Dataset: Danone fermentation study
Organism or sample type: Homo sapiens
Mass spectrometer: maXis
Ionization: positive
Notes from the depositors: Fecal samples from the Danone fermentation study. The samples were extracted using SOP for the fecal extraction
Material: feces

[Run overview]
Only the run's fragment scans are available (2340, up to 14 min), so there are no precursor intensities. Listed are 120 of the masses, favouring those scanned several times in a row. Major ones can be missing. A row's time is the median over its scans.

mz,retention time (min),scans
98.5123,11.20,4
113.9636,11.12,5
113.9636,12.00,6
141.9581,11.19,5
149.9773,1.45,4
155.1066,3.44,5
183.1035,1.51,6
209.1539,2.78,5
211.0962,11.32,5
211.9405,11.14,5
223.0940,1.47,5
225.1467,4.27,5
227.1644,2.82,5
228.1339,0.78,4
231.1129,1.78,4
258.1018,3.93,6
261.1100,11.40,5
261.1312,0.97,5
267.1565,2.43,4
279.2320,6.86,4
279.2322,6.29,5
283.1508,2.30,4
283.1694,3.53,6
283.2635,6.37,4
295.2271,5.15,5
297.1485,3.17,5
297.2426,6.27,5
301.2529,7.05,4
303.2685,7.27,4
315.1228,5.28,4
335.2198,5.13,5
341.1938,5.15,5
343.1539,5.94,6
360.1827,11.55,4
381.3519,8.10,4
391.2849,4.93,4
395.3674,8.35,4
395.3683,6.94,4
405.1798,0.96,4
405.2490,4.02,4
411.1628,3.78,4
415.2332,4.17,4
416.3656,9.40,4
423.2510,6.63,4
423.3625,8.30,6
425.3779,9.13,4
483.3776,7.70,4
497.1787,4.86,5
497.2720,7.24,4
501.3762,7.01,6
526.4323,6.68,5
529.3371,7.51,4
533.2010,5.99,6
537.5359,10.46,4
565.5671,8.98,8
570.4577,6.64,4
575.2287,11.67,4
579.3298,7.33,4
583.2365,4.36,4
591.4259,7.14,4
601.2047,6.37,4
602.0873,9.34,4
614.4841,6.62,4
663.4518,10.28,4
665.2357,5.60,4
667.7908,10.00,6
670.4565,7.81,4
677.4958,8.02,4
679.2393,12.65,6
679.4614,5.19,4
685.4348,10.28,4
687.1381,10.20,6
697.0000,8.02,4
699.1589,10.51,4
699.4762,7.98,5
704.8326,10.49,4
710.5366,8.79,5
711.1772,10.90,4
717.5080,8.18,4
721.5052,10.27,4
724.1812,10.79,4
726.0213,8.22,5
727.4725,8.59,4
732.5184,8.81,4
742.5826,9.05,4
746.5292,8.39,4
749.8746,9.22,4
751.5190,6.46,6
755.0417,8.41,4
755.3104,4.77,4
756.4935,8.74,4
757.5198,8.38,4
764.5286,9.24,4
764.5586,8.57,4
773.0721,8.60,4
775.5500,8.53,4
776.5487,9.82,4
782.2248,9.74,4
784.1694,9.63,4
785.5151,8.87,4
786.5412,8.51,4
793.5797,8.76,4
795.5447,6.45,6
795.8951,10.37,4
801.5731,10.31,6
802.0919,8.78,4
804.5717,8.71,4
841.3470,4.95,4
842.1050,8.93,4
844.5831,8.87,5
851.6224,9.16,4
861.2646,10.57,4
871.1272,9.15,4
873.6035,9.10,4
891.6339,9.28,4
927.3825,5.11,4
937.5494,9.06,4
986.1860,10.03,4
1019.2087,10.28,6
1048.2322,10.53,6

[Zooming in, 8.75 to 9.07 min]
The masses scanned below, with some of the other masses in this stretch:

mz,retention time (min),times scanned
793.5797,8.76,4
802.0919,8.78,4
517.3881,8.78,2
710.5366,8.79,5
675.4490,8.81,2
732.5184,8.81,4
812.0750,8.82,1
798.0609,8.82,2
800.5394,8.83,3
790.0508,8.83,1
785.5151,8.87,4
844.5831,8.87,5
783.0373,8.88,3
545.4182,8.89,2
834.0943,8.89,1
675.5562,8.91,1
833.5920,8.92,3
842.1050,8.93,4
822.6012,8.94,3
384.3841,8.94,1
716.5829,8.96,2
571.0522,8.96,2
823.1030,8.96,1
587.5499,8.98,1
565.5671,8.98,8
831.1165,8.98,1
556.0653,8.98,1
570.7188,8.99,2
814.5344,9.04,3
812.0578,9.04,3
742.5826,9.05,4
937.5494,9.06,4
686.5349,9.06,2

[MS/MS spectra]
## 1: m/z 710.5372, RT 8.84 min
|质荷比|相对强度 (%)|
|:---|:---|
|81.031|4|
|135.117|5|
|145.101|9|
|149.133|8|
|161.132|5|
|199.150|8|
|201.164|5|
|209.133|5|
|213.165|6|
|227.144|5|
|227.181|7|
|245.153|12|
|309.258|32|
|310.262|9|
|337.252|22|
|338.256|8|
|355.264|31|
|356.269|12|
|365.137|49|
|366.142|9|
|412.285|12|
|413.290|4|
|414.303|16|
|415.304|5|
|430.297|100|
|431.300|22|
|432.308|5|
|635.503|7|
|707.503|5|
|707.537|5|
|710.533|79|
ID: C44H72NO6+; most likely C44H71NO6 as [M+H]+. No structure assigned. (p = 0.97). Class: Steroids and steroid derivatives.
Chance of each structure for C44H71NO6 [M+H]+: CCCCCC=CCC=CCCCCCCCC(=O)OC1CCC2(C)C(CCC3C2CC(=O)C2(C)C(C(C)CCC(=O)NCC(=O)O)CCC32)C1 (in silico): 17% | none of these: 83%
Annotated peaks: m/z 135.117 C10H15+ | m/z 145.101 C11H13+ | m/z 149.133 C11H17+ | m/z 161.132 C12H17+ | m/z 201.164 C15H21+ | m/z 209.133 C16H17+ | m/z 245.153 C16H21O2+ | m/z 309.258 C23H33+ | m/z 337.252 C24H33O+ | m/z 355.264 C24H35O2+ | m/z 365.137 C22H21O5+ | m/z 412.285 C26H38NO3+ | m/z 430.297 C26H40NO4+ | m/z 635.503 C42H67O4+ loss of C2H5NO2 | m/z 710.533 precursor

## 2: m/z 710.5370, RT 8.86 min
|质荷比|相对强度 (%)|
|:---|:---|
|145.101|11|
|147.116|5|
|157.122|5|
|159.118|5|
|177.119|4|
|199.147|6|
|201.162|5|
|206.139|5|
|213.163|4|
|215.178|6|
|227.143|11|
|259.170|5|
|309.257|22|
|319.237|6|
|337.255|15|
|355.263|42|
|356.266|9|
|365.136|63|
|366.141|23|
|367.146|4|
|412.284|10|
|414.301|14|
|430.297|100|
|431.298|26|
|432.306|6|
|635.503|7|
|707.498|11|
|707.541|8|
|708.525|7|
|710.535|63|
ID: C44H72NO6+; most likely C44H71NO6 as [M+H]+. No structure assigned. (p = 0.95).
Chance of each structure for C44H71NO6 [M+H]+: CCCCCC=CCC=CCCCCCCCC(=O)OC1CCC2(C)C(CCC3C2CC(=O)C2(C)C(C(C)CCC(=O)NCC(=O)O)CCC32)C1 (in silico): 17% | none of these: 83%
Annotated peaks: m/z 145.101 C11H13+ | m/z 147.116 C11H15+ | m/z 157.122 C9H17O2+ | m/z 199.147 C15H19+ | m/z 206.139 C9H20NO4+ | m/z 213.163 C16H21+ | m/z 215.178 C16H23+ | m/z 227.143 C16H19O+ | m/z 259.170 C17H23O2+ | m/z 309.257 C23H33+ | m/z 355.263 C24H35O2+ | m/z 365.136 C22H21O5+ | m/z 412.284 C26H38NO3+ | m/z 414.301 C26H40NO3+ | m/z 430.297 C26H40NO4+ | m/z 635.503 C42H67O4+ loss of C2H5NO2 | m/z 710.535 precursor

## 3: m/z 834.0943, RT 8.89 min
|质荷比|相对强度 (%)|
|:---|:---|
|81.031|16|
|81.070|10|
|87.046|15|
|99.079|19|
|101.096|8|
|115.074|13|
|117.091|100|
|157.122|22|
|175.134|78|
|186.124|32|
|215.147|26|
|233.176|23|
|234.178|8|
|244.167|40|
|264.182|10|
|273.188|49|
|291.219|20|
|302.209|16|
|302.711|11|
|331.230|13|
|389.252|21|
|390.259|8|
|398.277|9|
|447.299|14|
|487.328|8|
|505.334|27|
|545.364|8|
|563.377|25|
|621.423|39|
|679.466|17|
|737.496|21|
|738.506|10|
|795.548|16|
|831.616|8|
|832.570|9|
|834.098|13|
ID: Low-mass fragments fit 117.091 C6H13O2+, 101.096 C6H13O+, 81.070 C6H9+.

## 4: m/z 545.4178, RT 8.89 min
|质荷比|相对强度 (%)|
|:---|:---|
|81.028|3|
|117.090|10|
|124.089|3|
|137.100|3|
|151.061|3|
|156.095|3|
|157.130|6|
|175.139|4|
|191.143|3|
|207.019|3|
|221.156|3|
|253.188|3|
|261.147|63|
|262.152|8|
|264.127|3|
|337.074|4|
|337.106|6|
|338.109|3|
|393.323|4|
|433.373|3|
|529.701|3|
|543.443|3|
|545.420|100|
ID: Ion formula probably C34H57O5+. This scan alone may not settle the call. (p = 0.73).
Annotated peaks: m/z 117.090 C6H13O2+ | m/z 191.143 C13H19O+ | m/z 261.147 C16H21O3+ | m/z 545.420 precursor

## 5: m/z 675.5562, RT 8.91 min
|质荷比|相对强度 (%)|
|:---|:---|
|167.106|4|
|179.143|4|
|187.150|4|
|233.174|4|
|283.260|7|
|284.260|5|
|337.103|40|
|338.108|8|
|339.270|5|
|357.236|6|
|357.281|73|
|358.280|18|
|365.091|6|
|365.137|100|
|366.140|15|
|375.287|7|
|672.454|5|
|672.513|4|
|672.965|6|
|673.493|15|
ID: Ion formula probably C42H75O6+. This scan alone may not settle the call.

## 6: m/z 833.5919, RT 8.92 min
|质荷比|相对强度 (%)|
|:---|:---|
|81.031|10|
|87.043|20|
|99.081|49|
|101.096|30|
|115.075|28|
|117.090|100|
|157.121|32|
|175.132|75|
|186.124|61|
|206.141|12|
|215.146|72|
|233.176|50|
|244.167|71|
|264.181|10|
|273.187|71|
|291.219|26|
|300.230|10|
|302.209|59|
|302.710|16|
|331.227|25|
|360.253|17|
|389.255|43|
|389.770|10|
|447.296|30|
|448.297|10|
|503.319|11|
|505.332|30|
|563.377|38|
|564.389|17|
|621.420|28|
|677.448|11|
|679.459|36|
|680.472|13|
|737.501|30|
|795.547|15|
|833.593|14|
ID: Low-mass fragments fit 99.081 C6H11O+, 87.043 C4H7O2+.

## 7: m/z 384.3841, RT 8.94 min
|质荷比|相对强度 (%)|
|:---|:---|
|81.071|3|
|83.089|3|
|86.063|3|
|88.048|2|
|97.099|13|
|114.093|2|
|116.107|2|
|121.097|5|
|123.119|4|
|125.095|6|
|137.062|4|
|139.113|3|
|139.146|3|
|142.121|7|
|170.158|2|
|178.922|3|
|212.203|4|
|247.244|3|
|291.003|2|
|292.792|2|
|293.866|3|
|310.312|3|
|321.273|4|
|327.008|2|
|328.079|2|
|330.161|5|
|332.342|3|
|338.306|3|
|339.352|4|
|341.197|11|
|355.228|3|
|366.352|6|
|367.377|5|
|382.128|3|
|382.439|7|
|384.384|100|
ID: Ion formula probably C24H50NO2+.

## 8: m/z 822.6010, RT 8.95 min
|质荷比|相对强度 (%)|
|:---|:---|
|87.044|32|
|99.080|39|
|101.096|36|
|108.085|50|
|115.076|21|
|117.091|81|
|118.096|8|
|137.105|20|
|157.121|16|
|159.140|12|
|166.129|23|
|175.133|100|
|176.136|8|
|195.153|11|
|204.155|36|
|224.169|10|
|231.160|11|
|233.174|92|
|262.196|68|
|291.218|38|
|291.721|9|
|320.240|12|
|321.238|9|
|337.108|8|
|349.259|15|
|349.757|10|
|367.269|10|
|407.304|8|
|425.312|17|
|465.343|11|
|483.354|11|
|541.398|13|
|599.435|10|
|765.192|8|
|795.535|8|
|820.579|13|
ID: Low-mass fragments fit 117.091 C6H13O2+, 115.076 C6H11O2+, 87.044 C4H7O2+.

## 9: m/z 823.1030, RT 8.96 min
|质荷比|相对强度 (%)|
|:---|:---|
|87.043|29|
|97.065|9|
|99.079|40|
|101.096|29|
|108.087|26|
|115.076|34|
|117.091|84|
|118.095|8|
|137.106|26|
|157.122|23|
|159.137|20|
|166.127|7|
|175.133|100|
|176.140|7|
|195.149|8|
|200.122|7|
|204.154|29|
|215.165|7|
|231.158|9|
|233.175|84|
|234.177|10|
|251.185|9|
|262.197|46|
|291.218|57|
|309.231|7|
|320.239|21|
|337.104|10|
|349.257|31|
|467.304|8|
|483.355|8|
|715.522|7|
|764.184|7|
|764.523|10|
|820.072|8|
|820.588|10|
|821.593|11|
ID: Low-mass fragments fit 157.122 C9H17O2+, 115.076 C6H11O2+.

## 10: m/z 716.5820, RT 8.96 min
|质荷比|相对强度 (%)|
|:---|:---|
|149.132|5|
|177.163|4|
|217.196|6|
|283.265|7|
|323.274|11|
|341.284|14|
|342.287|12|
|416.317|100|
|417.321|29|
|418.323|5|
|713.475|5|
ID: C44H78NO6+; most likely C44H77NO6 as [M+H]+. No structure assigned. (p = 0.86).
Chance of each structure for C44H77NO6 [M+H]+: CCCCCCC(O)CCCCCCCCCCC(=O)OC1CCC2(C)C(CCC3C2CCC2(C)C(C(C)CCC(=O)NCC(=O)O)CCC32)C1 (in silico): 17% | none of these: 83%
Annotated peaks: m/z 149.132 C11H17+ | m/z 177.163 C13H21+ | m/z 217.196 C16H25+ | m/z 323.274 C24H35+ | m/z 341.284 C24H37O+ | m/z 416.317 C26H42NO3+

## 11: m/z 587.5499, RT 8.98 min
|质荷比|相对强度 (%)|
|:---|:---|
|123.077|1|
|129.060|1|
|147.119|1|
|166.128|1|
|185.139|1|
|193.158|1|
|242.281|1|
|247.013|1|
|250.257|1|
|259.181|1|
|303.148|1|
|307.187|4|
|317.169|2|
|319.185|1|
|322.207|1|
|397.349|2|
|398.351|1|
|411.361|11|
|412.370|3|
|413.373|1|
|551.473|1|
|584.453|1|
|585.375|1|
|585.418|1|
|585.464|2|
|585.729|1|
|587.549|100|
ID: Ion formula probably C36H72N2NaO2+. Another ion of the same compound would help confirm this.

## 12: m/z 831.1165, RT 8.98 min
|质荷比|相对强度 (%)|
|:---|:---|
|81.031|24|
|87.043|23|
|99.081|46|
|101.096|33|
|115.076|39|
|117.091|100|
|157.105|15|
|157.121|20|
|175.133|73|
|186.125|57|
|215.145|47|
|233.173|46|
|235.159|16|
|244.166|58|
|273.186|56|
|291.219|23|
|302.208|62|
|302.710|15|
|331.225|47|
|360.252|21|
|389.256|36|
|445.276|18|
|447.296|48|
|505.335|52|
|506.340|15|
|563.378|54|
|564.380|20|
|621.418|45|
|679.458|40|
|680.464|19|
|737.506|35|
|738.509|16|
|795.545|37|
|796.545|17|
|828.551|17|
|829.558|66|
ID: Low-mass fragments fit 117.091 C6H13O2+, 115.076 C6H11O2+, 99.081 C6H11O+, 87.043 C4H7O2+.

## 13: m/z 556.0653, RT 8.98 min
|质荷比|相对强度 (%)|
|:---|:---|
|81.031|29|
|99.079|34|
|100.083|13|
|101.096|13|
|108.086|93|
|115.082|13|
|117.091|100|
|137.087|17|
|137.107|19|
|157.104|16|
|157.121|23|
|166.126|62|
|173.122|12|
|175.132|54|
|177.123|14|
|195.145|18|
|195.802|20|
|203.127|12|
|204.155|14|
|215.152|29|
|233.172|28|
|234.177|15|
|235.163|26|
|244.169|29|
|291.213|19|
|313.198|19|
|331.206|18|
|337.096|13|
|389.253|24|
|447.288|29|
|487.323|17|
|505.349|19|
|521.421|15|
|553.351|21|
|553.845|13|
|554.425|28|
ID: Low-mass fragments fit 137.107 C8H13N2+, 117.091 C6H13O2+, 101.096 C6H13O+.

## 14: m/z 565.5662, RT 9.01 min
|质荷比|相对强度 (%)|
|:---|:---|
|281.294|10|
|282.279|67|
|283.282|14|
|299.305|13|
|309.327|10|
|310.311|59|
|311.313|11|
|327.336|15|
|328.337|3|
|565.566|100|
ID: [M+H]+ of C36H72N2O2; probably N-[2-(hexadecanoylamino)ethyl]octadecanamide, CCCCCCCCCCCCCCCCCC(=O)NCCNC(=O)CCCCCCCCCCCCCCC or a near isomer. (p = 0.72). Class: Fatty Acyls.
Annotated peaks: m/z 281.294 C18H37N2+ | m/z 282.279 C18H36NO+ | m/z 299.305 C18H39N2O+ | m/z 309.327 C20H41N2+ | m/z 310.311 C20H40NO+ | m/z 327.336 C20H43N2O+ | m/z 565.566 precursor

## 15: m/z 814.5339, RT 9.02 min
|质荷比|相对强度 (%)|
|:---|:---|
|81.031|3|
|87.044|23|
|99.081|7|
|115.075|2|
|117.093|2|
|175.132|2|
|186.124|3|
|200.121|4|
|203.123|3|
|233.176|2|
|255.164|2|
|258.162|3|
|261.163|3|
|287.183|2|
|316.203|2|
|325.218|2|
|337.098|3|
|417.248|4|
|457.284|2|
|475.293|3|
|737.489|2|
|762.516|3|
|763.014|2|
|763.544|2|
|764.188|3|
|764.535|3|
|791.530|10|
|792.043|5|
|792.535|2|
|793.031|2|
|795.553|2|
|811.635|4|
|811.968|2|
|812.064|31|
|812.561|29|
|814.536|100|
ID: Low-mass fragments fit 99.081 C6H11O+, 87.044 C4H7O2+.

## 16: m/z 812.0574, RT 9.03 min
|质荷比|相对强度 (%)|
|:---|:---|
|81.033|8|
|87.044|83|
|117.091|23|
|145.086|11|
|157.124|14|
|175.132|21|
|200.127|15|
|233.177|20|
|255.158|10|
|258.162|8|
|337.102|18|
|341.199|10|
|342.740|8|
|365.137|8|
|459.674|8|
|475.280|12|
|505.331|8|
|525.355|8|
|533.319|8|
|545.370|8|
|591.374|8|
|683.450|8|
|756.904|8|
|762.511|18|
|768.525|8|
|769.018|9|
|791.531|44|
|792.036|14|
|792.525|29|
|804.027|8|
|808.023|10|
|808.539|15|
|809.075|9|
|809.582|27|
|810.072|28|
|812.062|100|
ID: Low-mass fragments fit 117.091 C6H13O2+, 87.044 C4H7O2+.

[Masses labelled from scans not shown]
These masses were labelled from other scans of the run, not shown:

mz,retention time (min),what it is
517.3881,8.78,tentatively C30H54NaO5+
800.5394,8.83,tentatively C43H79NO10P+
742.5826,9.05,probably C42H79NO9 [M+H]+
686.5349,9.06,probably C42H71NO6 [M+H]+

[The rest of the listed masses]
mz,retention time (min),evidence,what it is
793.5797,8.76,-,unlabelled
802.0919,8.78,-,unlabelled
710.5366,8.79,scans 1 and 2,probably C44H71NO6 [M+H]+
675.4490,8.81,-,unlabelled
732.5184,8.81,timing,probably [M+Na]+ of the molecule that gives 710.5366 (C44H71NO6)
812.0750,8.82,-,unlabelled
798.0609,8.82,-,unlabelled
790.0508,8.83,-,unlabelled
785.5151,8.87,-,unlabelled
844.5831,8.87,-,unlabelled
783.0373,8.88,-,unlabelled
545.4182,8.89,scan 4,tentatively C34H57O5+
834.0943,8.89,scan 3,unlabelled
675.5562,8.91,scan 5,tentatively C42H75O6+
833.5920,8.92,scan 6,unlabelled
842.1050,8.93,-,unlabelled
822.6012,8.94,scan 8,unlabelled
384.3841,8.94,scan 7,tentatively C24H50NO2+
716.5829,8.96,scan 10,probably C44H77NO6 [M+H]+
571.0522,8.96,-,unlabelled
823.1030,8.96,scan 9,unlabelled
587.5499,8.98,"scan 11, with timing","probably [M+Na]+ of the molecule that gives 565.5671 (likely N-[2-(hexadecanoylamino)ethyl]octadecanamide or an isomer), usually a lab contaminant"
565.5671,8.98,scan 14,"likely N-[2-(hexadecanoylamino)ethyl]octadecanamide or an isomer, C36H72N2O2 [M+H]+, usually a lab contaminant"
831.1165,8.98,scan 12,unlabelled
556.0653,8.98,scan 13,unlabelled
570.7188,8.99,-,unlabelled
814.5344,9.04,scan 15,unlabelled
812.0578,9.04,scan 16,unlabelled
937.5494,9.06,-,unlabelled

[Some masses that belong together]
- At 8.79 min, 2 masses probably come from one molecule, C44H71NO6: 710.5366 [M+H]+ and 732.5184 [M+Na]+.
- At 8.98 min, 2 masses probably come from one molecule, likely N-[2-(hexadecanoylamino)ethyl]octadecanamide or an isomer (C36H72N2O2), usually a lab contaminant: 565.5671 [M+H]+ and 587.5499 [M+Na]+.